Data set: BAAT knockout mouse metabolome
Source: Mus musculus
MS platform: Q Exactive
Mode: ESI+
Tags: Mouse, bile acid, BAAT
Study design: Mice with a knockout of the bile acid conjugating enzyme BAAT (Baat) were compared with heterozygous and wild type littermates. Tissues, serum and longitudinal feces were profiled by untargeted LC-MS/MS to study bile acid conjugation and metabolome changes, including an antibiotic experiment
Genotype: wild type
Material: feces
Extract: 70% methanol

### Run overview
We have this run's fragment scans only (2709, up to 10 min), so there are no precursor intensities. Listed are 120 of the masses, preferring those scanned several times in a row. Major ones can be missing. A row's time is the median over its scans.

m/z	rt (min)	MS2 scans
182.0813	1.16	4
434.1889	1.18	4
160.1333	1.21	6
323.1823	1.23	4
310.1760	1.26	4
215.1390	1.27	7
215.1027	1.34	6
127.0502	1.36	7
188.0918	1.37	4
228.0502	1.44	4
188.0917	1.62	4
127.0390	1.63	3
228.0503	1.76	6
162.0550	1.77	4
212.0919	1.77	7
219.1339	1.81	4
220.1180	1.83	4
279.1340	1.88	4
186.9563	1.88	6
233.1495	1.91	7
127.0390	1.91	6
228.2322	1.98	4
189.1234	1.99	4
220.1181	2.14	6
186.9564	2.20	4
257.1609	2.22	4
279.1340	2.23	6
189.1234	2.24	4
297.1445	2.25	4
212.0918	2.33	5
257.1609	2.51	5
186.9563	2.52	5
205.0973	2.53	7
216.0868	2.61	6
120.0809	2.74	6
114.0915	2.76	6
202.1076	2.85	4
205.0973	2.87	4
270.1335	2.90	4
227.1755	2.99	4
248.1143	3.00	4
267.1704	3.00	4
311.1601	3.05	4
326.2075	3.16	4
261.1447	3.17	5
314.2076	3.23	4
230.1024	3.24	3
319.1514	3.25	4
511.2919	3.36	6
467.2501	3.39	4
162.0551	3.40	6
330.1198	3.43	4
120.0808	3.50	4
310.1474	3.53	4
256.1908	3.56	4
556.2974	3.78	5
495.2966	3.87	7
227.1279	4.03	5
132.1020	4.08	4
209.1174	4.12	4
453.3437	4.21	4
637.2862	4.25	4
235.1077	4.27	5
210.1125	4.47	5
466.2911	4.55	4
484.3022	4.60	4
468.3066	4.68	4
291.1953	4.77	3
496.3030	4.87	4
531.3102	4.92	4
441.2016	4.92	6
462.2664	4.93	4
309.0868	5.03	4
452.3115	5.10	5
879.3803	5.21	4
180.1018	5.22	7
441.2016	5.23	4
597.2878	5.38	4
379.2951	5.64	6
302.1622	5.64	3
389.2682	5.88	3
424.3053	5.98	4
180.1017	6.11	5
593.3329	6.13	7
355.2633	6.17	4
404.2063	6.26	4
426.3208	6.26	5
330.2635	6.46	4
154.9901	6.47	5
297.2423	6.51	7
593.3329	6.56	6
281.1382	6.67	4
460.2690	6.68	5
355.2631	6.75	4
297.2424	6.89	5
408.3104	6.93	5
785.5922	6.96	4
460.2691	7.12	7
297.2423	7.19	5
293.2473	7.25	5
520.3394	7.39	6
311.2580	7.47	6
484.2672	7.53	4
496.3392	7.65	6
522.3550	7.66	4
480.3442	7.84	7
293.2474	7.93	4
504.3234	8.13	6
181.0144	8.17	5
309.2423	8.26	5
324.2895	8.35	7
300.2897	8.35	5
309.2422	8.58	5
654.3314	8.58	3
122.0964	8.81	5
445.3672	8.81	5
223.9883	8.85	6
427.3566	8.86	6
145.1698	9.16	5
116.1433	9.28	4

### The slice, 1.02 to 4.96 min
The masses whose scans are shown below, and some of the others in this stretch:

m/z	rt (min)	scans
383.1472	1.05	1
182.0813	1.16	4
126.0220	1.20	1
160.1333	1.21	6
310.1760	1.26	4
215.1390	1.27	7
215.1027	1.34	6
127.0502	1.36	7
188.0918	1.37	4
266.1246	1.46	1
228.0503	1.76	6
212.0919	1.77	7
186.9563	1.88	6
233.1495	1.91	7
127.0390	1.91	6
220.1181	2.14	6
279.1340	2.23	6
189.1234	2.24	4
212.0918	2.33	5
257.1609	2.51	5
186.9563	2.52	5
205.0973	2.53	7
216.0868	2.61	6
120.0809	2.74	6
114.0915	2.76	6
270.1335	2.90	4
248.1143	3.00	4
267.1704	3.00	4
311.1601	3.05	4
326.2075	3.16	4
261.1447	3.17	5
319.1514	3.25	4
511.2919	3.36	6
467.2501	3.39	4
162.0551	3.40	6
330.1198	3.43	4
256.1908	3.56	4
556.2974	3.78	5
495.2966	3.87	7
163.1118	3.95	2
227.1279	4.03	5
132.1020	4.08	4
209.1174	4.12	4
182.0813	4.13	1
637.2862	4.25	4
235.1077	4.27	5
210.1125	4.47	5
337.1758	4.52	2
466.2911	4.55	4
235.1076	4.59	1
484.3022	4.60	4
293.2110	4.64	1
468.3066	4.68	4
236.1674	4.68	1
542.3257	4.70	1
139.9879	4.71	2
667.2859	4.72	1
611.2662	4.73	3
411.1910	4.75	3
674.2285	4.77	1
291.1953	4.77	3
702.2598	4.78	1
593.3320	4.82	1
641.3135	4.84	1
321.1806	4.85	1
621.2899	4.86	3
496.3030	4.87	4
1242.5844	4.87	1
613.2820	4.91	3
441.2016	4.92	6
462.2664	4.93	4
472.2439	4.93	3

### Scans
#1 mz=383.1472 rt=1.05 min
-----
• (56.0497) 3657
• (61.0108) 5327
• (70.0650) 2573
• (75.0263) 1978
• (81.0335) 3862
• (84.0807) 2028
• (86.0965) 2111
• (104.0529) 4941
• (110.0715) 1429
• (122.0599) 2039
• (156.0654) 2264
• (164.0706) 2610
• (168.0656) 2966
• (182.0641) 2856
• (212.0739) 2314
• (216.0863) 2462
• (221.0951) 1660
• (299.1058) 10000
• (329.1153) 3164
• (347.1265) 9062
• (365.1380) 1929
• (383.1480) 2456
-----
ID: C14H27N2O8S+; most likely C14H26N2O8S as [M+H]+. No structure assigned.
Structure candidates for C14H26N2O8S [M+H]+, most likely first:
CSCCC(NCC(=O)C(O)C(O)C(O)CO)C(=O)NC(C)C(=O)O (in silico), p=9%
CSCCC(NC(=O)C(C)NCC(=O)C(O)C(O)C(O)CO)C(=O)O (in silico), p=3%
not listed, p=88%
Peak assignments:
383.1480 precursor
365.1380 C14H25N2O7S+ (loss of H2O)
347.1265 C14H23N2O6S+ (loss of 2 H2O)
329.1153 C14H21N2O5S+ (loss of 3 H2O)
299.1058 C13H19N2O4S+
221.0951 C8H17N2O3S+
216.0863 C9H14NO5+
182.0641 C9H12NOS+
168.0656 C8H10NO3+
164.0706 C9H10NO2+
156.0654 C7H10NO3+
122.0599 C7H8NO+
104.0529 C4H10NS+
86.0965 C5H12N+
84.0807 C5H10N+
81.0335 C5H5O+
75.0263 C3H7S+
70.0650 C4H8N+
61.0108 C2H5S+
56.0497 C3H6N+

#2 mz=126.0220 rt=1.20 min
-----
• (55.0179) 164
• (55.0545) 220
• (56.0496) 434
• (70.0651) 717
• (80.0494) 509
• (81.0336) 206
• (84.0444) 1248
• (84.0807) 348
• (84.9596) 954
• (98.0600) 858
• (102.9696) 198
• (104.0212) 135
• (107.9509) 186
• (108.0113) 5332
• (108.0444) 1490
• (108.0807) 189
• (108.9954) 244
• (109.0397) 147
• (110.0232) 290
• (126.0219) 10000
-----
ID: Ion formula C2H8NO3S+; adduct and structure open. May be an in-source fragment.
Peak assignments:
126.0219 precursor
108.9954 C2H5O3S+ (loss of NH3)
108.0113 C2H6NO2S+ (loss of H2O)

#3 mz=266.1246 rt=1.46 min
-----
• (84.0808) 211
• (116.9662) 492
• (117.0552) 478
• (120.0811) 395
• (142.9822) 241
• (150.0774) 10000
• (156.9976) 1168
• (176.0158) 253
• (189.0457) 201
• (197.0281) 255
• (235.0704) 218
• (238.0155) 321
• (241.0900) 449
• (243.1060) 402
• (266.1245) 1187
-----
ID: C11H16N5O3+; most likely C11H15N5O3 as [M+H]+. No structure assigned.
Structure candidates for C11H15N5O3 [M+H]+, most likely first:
N6-Methyl-deoxyadenosine, CNc1ncnc2c1ncn2C1CC(O)C(CO)O1, p=18%
not listed, p=82%
Peak assignments:
266.1245 precursor
150.0774 C6H8N5+
117.0552 C5H9O3+

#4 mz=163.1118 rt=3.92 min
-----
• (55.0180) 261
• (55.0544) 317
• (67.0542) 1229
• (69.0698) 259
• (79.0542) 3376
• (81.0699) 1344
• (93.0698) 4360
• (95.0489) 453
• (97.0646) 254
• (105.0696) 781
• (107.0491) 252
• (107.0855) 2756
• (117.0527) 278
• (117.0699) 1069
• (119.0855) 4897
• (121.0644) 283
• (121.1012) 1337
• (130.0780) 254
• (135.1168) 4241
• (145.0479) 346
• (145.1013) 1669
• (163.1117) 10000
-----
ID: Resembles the [M+H-2H2O]+ spectrum of Dihydrojasmonic Acid (CCCCCC1C(=O)CCC1CC(=O)O, m/z 177.1274); the precursor differs by -CH2. Ion formula C11H15O+. Treat the relationship as a lead only.
Peak assignments:
163.1117 precursor
145.1013 C11H13+ (loss of H2O)
135.1168 C10H15+ (loss of CO)
121.1012 C9H13+ (loss of C2H2O)
121.0644 C8H9O+ (loss of C3H6)
119.0855 C9H11+ (loss of C2H4O)
117.0699 C9H9+ (loss of C2H6O)
107.0855 C8H11+ (loss of C3H4O)
107.0491 C7H7O+ (loss of C4H8)
105.0696 C8H9+ (loss of C3H6O)
97.0646 C6H9O+ (loss of C5H6)
95.0489 C6H7O+ (loss of C5H8)
93.0698 C7H9+ (loss of C4H6O)
81.0699 C6H9+ (loss of C5H6O)
79.0542 C6H7+ (loss of C5H8O)
69.0698 C5H9+ (loss of C6H6O)
67.0542 C5H7+ (loss of C6H8O)
55.0544 C4H7+
55.0180 C3H3O+

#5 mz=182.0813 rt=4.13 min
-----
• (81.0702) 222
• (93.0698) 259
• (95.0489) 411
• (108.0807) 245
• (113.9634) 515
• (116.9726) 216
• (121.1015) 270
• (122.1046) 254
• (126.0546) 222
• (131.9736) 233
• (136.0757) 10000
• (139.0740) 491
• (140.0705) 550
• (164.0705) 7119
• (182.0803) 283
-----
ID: Level 3: related to the [M+H-H2O]+ ion of 3,4-dihydroxyphenylglycol, OCC(O)c1ccc(O)c(O)c1, with +CH3N (+29.0265 Da). That gives C9H12NO3+. The formula is firmer than the structure.
Peak assignments:
182.0803 precursor
164.0705 C9H10NO2+ (loss of H2O)
140.0705 C7H10NO2+ (loss of C2H2O)
136.0757 C8H10NO+ (loss of CH2O2)
108.0807 C7H10N+ (loss of C2H2O3)
95.0489 C6H7O+ (loss of C3H5NO2)
93.0698 C7H9+ (loss of C2H3NO3)
81.0702 C6H9+

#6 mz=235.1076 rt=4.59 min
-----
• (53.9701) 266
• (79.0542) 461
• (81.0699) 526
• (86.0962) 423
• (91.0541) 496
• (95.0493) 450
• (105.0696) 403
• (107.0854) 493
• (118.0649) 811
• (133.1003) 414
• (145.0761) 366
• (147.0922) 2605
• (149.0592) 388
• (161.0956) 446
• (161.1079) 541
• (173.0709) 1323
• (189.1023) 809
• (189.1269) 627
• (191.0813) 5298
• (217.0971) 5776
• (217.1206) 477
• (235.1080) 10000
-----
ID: [M+H]+ of C12H14N2O3; best candidate, uncertain: 4-(2-hydroxyethyl)-6,7-dimethyl-1H-quinoxaline-2,3-dione, Cc1cc2[nH]c(=O)c(=O)n(CCO)c2cc1C.
Structure candidates for C12H14N2O3 [M+H]+, most likely first:
4-(2-hydroxyethyl)-6,7-dimethyl-1H-quinoxaline-2,3-dione, Cc1cc2[nH]c(=O)c(=O)n(CCO)c2cc1C, p=57%
not listed, p=43%
Peak assignments:
235.1080 precursor
217.0971 C12H13N2O2+ (loss of H2O)
191.0813 C10H11N2O2+ (loss of C2H4O)
189.1023 C11H13N2O+ (loss of CH2O2)
173.0709 C10H9N2O+ (loss of C2H6O2)
161.1079 C10H13N2+ (loss of C2H2O3)
161.0956 C11H13O+ (loss of CH2N2O2)
149.0592 C9H9O2+ (loss of C3H6N2O)
147.0922 C9H11N2+ (loss of C3H4O3)
145.0761 C9H9N2+ (loss of C3H6O3)
133.1003 C10H13+
118.0649 C8H8N+
107.0854 C8H11+
105.0696 C8H9+
95.0493 C6H7O+
91.0541 C7H7+
81.0699 C6H9+
79.0542 C6H7+

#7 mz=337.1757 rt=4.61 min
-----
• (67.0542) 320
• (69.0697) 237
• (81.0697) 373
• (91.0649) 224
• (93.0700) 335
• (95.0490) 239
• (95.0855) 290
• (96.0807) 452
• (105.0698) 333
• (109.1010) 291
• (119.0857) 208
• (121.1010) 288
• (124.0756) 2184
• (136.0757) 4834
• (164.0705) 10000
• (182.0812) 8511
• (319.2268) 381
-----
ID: Tentative composition C17H25N2O5+. This ion alone may not settle the call.
Peak assignments:
182.0812 C9H12NO3+
164.0705 C9H10NO2+
136.0757 C8H10NO+
124.0756 C7H10NO+
96.0807 C6H10N+

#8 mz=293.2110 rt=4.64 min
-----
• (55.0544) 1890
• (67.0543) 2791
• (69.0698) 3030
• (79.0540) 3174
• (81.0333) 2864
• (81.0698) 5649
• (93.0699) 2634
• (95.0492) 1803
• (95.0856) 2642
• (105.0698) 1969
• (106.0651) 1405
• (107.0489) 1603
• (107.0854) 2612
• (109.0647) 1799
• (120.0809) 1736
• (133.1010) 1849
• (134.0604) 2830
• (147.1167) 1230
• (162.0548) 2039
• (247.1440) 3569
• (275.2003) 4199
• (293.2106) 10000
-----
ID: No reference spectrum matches. No confident formula. Precursor loses H2O to 275.2003. Small ions: 147.1167 C11H15+, 133.1010 C10H13+, 109.0647 C7H9O+, 107.0854 C8H11+, 107.0489 C7H7O+, 105.0698 C8H9+, 95.0856 C7H11+, 95.0492 C6H7O+, 93.0699 C7H9+, 81.0698 C6H9+, 81.0333 C5H5O+, 79.0540 C6H7+, 69.0698 C5H9+, 67.0543 C5H7+, 55.0544 C4H7+.

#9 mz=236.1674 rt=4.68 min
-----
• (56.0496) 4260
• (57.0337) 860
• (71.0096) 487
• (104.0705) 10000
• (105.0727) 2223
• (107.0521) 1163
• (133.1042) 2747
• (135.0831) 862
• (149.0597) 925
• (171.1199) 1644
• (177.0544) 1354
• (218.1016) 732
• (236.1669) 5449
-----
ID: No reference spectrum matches. Formula candidates: C11H26NO2S+ 0.74. The first would be C11H25NO2S as [M+H]+. Assuming C11H26NO2S+: fragment formulas: 171.1199 C10H19S+, 135.0831 C6H15OS+, 133.1042 C7H17S+, 107.0521 C4H11OS+, 104.0705 C4H10NO2+, 57.0337 C3H5O+, 56.0496 C3H6N+.

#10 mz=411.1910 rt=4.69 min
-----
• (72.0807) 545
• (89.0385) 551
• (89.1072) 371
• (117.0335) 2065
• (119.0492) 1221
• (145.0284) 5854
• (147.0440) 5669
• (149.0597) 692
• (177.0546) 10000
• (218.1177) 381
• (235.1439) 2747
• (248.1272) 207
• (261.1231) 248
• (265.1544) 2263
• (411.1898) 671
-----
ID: [M+H]+ of C23H26N2O5, probably COc1cc(C=CC(=O)NCCCCNC(=O)C=Cc2ccc(O)cc2)ccc1O.
Structure candidates for C23H26N2O5 [M+H]+, most likely first:
COc1cc(C=CC(=O)NCCCCNC(=O)C=Cc2ccc(O)cc2)ccc1O, p=73%
Coumaroyl feruloylputrescine, COc1cc(C=CC(=O)N(CCCCN)C(=O)C=Cc2ccc(O)cc2)ccc1O, p=4%
not listed, p=23%
Peak assignments:
411.1898 precursor
265.1544 C14H21N2O3+
235.1439 C13H19N2O2+ (*NCCCCNC(=O)C=Cc1ccc(O)cc1)
177.0546 C10H9O3+ feruloyl acylium
149.0597 C9H9O2+
147.0440 C9H7O2+ coumaroyl acylium
145.0284 C9H5O2+
119.0492 C8H7O+ (*C=Cc1ccc(O)cc1)
117.0335 C8H5O+
89.0385 C7H5+
72.0807 C4H10N+

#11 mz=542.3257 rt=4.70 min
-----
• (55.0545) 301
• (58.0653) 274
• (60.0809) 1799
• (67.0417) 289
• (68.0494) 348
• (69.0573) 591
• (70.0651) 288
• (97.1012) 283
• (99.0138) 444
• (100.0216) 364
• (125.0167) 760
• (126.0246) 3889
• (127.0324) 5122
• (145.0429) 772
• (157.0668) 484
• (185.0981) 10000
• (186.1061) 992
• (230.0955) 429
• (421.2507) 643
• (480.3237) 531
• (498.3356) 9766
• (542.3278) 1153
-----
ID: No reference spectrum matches. No confident formula. Precursor loses CO2 to 498.3356. Small ions: 60.0809 C3H10N+.

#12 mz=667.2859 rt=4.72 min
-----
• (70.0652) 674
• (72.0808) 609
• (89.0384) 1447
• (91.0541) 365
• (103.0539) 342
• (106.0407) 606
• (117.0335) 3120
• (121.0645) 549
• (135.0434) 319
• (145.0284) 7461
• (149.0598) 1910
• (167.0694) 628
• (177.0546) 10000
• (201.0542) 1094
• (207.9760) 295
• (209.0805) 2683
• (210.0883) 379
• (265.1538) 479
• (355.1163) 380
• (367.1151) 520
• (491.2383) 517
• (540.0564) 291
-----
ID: Tentative composition C35H43N2O11+. This ion alone may not settle the call.
Peak assignments:
491.2383 C25H35N2O8+
265.1538 C14H21N2O3+
209.0805 C11H13O4+
201.0542 C12H9O3+
177.0546 C10H9O3+
167.0694 C9H11O3+
149.0598 C9H9O2+
145.0284 C9H5O2+
121.0645 C8H9O+
117.0335 C8H5O+
89.0384 C7H5+
72.0808 C4H10N+
70.0652 C4H8N+

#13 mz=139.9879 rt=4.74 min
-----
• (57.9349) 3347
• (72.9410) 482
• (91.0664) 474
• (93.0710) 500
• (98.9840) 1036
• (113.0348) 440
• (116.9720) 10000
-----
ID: Reads as inorganic or metal-containing ion.

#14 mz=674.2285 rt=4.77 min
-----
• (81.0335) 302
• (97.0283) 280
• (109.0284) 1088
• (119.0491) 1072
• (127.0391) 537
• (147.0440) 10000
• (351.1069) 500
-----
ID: [M+NH4]+ of C29H36O17; a weak lead is CC(=O)OCC1OC(CO)(OC2OC(COC(C)=O)C(OC(C)=O)C(OC(C)=O)C2O)C(OC(=O)C=Cc2ccc(O)cc2)C1O or something close to it. Class: Carboxylic acids and derivatives.
Peak assignments:
351.1069 C17H19O8+
147.0440 C9H7O2+
127.0391 C6H7O3+
119.0491 C8H7O+
109.0284 C6H5O2+

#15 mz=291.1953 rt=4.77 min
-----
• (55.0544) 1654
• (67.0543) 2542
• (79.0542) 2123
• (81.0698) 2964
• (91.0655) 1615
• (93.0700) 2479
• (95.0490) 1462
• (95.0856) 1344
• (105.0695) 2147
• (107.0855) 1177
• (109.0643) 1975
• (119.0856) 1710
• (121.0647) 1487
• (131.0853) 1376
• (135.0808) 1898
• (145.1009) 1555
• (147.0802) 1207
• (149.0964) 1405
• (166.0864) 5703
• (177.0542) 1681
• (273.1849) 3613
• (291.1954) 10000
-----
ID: Ion formula C18H27O3+; adduct and structure open.
Peak assignments:
291.1954 precursor
273.1849 C18H25O2+ (loss of H2O)
177.0542 C10H9O3+
149.0964 C10H13O+
147.0802 C10H11O+
145.1009 C11H13+
135.0808 C9H11O+
131.0853 C10H11+
121.0647 C8H9O+
119.0856 C9H11+
109.0643 C7H9O+
107.0855 C8H11+
105.0695 C8H9+
95.0856 C7H11+
95.0490 C6H7O+
93.0700 C7H9+
81.0698 C6H9+
79.0542 C6H7+
67.0543 C5H7+
55.0544 C4H7+

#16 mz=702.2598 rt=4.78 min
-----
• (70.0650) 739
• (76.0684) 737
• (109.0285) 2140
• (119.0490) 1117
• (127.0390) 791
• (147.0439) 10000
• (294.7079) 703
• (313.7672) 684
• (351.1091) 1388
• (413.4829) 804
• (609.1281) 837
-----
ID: C31H44NO17+; most likely C31H40O17 as [M+NH4]+. No structure assigned.
Peak assignments:
351.1091 C20H17NO5+•
147.0439 C9H7O2+
127.0390 C6H7O3+
119.0490 C8H7O+
109.0285 C6H5O2+

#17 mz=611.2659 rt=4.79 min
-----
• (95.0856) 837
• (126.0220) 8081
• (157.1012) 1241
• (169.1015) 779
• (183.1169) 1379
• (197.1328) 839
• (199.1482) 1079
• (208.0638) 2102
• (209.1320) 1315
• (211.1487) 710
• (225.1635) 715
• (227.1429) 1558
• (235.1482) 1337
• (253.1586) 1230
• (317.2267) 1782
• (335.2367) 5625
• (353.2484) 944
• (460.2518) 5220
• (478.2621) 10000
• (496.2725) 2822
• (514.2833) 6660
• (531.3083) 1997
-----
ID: C26H47N2O10S2+; most likely C26H43NO10S2 as [M+NH4]+. No structure assigned.
Structure candidates for C26H43NO10S2 [M+NH4]+, most likely first:
CC(CCC(=O)NCCS(=O)(=O)O)C1CCC2C3C(=O)CC4CC(OS(=O)(=O)O)CCC4(C)C3CC(O)C12C (in silico), p=6%
CC(CCC(=O)NCCS(=O)(=O)O)C1CCC2C3C(OS(=O)(=O)O)CC4CC(=O)CCC4(C)C3CC(O)C12C (in silico), p=4%
not listed, p=90%
Peak assignments:
531.3083 C26H47N2O7S+ (loss of SO3)
514.2833 C26H44NO7S+ (loss of H3NO3S)
353.2484 C24H33O2+
227.1429 C16H19O+
225.1635 C17H21+
211.1487 C16H19+
208.0638 C7H14NO4S+
199.1482 C15H19+
197.1328 C15H17+
183.1169 C14H15+
169.1015 C13H13+
157.1012 C12H13+
126.0220 C2H8NO3S+
95.0856 C7H11+

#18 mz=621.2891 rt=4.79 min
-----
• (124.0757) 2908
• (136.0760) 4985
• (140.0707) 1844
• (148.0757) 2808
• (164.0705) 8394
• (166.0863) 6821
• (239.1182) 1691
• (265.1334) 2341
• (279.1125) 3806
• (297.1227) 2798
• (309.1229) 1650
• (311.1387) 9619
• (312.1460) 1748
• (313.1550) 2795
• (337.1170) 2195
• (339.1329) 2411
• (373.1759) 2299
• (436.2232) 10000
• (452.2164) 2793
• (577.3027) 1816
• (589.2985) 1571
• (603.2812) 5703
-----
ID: C33H41N4O8+; most likely C33H40N4O8 as [M+H]+. No structure assigned.
Peak assignments:
603.2812 C33H39N4O7+ (loss of H2O)
577.3027 C32H41N4O6+ (loss of CO2)
452.2164 C25H30N3O5+
436.2232 C25H30N3O4+
373.1759 C20H25N2O5+
339.1329 C19H19N2O4+
337.1170 C19H17N2O4+
313.1550 C18H21N2O3+
312.1460 C18H20N2O3+•
311.1387 C18H19N2O3+
309.1229 C18H17N2O3+
297.1227 C17H17N2O3+
279.1125 C17H15N2O2+
265.1334 C17H17N2O+
239.1182 C15H15N2O+
166.0863 C9H12NO2+
164.0705 C9H10NO2+
148.0757 C9H10NO+
140.0707 C7H10NO2+
136.0760 C8H10NO+
124.0757 C7H10NO+

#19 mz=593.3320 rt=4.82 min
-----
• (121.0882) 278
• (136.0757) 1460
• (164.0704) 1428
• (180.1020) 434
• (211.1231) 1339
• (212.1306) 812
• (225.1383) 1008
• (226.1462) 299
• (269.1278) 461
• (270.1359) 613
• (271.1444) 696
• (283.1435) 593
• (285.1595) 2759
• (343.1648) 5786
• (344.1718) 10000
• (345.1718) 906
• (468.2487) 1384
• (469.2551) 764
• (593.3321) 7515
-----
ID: C33H45N4O6+; most likely C33H44N4O6 as [M+H]+. No structure assigned. Class: Tetrapyrroles and derivatives.
Structure candidates for C33H44N4O6 [M+H]+, most likely first:
CCC1=C(C)C(CC2=NC(=Cc3[nH]c(CC4NC(=O)C(C)C4CC)c(C)c3CCC(=O)O)C(CCC(=O)O)=C2C)NC1=O (in silico), p=17%
not listed, p=83%
Peak assignments:
593.3321 precursor
468.2487 C26H34N3O5+
344.1718 C19H24N2O4+•
343.1648 C19H23N2O4+
285.1595 C17H21N2O2+
283.1435 C17H19N2O2+
271.1444 C16H19N2O2+
269.1278 C16H17N2O2+
225.1383 C15H17N2+
211.1231 C14H15N2+
180.1020 C10H14NO2+
164.0704 C9H10NO2+
136.0757 C8H10NO+

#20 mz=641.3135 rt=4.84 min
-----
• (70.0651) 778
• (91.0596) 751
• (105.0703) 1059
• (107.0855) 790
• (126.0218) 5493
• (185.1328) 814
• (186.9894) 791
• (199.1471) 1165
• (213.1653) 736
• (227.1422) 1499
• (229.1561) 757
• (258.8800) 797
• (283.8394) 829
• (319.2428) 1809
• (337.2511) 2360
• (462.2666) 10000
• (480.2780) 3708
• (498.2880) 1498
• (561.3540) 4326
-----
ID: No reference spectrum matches. No confident formula. Small ions: 107.0855 C8H11+, 105.0703 C8H9+, 70.0651 C4H8N+.

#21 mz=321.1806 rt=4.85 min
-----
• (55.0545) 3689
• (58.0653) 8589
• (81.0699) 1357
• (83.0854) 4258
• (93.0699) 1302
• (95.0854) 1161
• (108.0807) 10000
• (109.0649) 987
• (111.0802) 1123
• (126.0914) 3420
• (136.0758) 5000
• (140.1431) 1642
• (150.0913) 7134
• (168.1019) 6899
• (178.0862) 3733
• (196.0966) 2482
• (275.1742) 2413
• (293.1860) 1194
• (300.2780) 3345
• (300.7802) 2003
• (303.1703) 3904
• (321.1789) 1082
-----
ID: C17H25N2O4+; most likely C17H24N2O4 as [M+H]+. No structure assigned. This scan alone may not settle the call.
Peak assignments:
321.1789 precursor
303.1703 C17H23N2O3+ (loss of H2O)
293.1860 C16H25N2O3+ (loss of CO)
196.0966 C10H14NO3+
178.0862 C10H12NO2+
168.1019 C9H14NO2+
150.0913 C9H12NO+
140.1431 C9H18N+
136.0758 C8H10NO+
126.0914 C7H12NO+
111.0802 C7H11O+
109.0649 C7H9O+
108.0807 C7H10N+
95.0854 C7H11+
93.0699 C7H9+
83.0854 C6H11+
81.0699 C6H9+
58.0653 C3H8N+
55.0545 C4H7+

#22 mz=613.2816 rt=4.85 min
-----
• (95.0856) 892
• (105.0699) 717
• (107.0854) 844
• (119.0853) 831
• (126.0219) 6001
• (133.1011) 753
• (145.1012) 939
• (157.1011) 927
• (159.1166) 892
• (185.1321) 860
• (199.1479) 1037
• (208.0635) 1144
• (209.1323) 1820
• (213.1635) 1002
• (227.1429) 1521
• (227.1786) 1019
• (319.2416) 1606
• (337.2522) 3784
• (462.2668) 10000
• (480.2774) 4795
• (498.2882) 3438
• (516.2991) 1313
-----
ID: Ion formula C26H49N2O10S2+; adduct and structure open.
Peak assignments:
516.2991 C26H46NO7S+ (loss of H3NO3S)
227.1786 C17H23+
227.1429 C16H19O+
213.1635 C16H21+
208.0635 C7H14NO4S+
199.1479 C15H19+
185.1321 C14H17+
159.1166 C12H15+
157.1011 C12H13+
145.1012 C11H13+
133.1011 C10H13+
126.0219 C2H8NO3S+
119.0853 C9H11+
107.0854 C8H11+
105.0699 C8H9+
95.0856 C7H11+

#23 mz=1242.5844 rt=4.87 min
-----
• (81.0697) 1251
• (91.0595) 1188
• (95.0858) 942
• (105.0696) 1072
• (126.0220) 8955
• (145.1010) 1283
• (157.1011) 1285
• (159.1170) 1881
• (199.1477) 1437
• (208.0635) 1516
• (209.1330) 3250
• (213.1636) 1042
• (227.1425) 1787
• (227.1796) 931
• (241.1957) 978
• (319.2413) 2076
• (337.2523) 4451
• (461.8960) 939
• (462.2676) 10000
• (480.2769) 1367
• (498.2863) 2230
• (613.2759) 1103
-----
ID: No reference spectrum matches. No confident formula. Small ions: 159.1170 C12H15+, 157.1011 C12H13+, 145.1010 C11H13+, 105.0696 C8H9+, 95.0858 C7H11+, 81.0697 C6H9+.

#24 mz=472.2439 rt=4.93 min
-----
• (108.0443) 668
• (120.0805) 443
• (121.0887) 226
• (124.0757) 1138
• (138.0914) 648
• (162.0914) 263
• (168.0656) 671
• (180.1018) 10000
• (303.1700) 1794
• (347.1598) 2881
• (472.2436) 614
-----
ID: Tentative composition C25H34N3O6+. This ion alone may not settle the call.
Peak assignments:
472.2436 precursor
347.1598 C18H23N2O5+
303.1700 C17H23N2O3+
180.1018 C10H14NO2+
168.0656 C8H10NO3+
138.0914 C8H12NO+
124.0757 C7H10NO+
120.0805 C8H10N+
108.0443 C6H6NO+

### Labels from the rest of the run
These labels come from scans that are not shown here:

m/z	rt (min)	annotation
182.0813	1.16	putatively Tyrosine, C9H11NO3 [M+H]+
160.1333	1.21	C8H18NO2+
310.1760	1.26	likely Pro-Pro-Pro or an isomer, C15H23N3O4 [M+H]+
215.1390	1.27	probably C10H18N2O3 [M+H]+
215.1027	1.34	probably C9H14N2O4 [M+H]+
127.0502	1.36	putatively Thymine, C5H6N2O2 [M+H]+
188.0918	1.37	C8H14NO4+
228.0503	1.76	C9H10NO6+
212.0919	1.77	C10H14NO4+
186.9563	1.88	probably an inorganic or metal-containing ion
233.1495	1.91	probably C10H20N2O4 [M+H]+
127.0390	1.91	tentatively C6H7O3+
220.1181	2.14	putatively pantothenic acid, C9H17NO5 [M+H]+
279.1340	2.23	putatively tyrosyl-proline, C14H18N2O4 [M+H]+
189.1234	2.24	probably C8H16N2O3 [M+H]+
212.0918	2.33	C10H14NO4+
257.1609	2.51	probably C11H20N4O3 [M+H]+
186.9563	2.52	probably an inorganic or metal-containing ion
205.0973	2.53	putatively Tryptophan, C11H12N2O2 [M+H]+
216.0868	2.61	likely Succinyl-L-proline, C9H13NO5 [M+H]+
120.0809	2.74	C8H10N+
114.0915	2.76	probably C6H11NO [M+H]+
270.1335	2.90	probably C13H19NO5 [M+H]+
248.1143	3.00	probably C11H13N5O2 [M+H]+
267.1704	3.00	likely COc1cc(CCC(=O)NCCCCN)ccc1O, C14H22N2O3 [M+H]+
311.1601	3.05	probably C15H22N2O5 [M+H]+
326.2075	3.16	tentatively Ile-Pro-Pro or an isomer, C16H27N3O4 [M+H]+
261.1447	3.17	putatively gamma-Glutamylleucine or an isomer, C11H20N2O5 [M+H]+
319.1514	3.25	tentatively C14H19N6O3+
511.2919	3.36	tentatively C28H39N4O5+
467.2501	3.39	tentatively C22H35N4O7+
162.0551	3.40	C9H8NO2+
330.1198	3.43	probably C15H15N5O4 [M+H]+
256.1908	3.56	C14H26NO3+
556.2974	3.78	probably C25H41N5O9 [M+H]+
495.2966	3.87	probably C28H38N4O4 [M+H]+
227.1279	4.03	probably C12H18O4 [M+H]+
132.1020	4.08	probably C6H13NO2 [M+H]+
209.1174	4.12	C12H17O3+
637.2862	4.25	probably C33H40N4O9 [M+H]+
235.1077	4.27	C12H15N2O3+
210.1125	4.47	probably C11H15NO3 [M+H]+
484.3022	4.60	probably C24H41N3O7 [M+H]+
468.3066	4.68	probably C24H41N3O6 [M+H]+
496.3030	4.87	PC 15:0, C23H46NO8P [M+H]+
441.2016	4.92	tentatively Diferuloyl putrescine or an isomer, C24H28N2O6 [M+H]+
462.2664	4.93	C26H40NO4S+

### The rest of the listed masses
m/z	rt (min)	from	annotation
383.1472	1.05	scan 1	probably C14H26N2O8S [M+H]+
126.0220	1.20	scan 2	C2H8NO3S+
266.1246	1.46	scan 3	probably C11H15N5O3 [M+H]+
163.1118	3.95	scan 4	C11H15O+
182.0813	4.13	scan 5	C9H12NO3+
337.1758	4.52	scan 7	tentatively C17H25N2O5+
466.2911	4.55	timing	probably [M+H-H2O]+ of the molecule that gives 484.3022 (C24H41N3O7)
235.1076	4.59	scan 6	tentatively 4-(2-hydroxyethyl)-6,7-dimethyl-1H-quinoxaline-2,3-dione, C12H14N2O3 [M+H]+
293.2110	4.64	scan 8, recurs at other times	not assigned (perhaps background, or a peak's tail)
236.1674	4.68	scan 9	not assigned
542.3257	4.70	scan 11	not assigned
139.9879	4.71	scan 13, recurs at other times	probably an inorganic or metal-containing ion (perhaps background, or a peak's tail)
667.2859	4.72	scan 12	tentatively C35H43N2O11+
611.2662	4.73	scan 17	probably C26H43NO10S2 [M+NH4]+
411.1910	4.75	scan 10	likely COc1cc(C=CC(=O)NCCCCNC(=O)C=Cc2ccc(O)cc2)ccc1O, C23H26N2O5 [M+H]+
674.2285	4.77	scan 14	tentatively CC(=O)OCC1OC(CO)(OC2OC(COC(C)=O)C(OC(C)=O)C(OC(C)=O)C2O)C(OC(=O)C=Cc2ccc(O)cc2)C1O or an isomer, C29H36O17 [M+NH4]+
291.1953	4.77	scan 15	C18H27O3+
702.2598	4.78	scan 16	probably C31H40O17 [M+NH4]+
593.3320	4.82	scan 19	probably C33H44N4O6 [M+H]+
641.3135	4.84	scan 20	not assigned
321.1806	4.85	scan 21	probably C17H24N2O4 [M+H]+
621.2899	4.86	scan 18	probably C33H40N4O8 [M+H]+
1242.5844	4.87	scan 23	not assigned
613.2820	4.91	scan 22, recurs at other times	C26H49N2O10S2+ (perhaps background, or a peak's tail)
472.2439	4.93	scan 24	tentatively C25H34N3O6+

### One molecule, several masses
- At 4.60 min, 2 masses probably come from one molecule, C24H41N3O7: 484.3022 [M+H]+ and 466.2911 [M+H-H2O]+.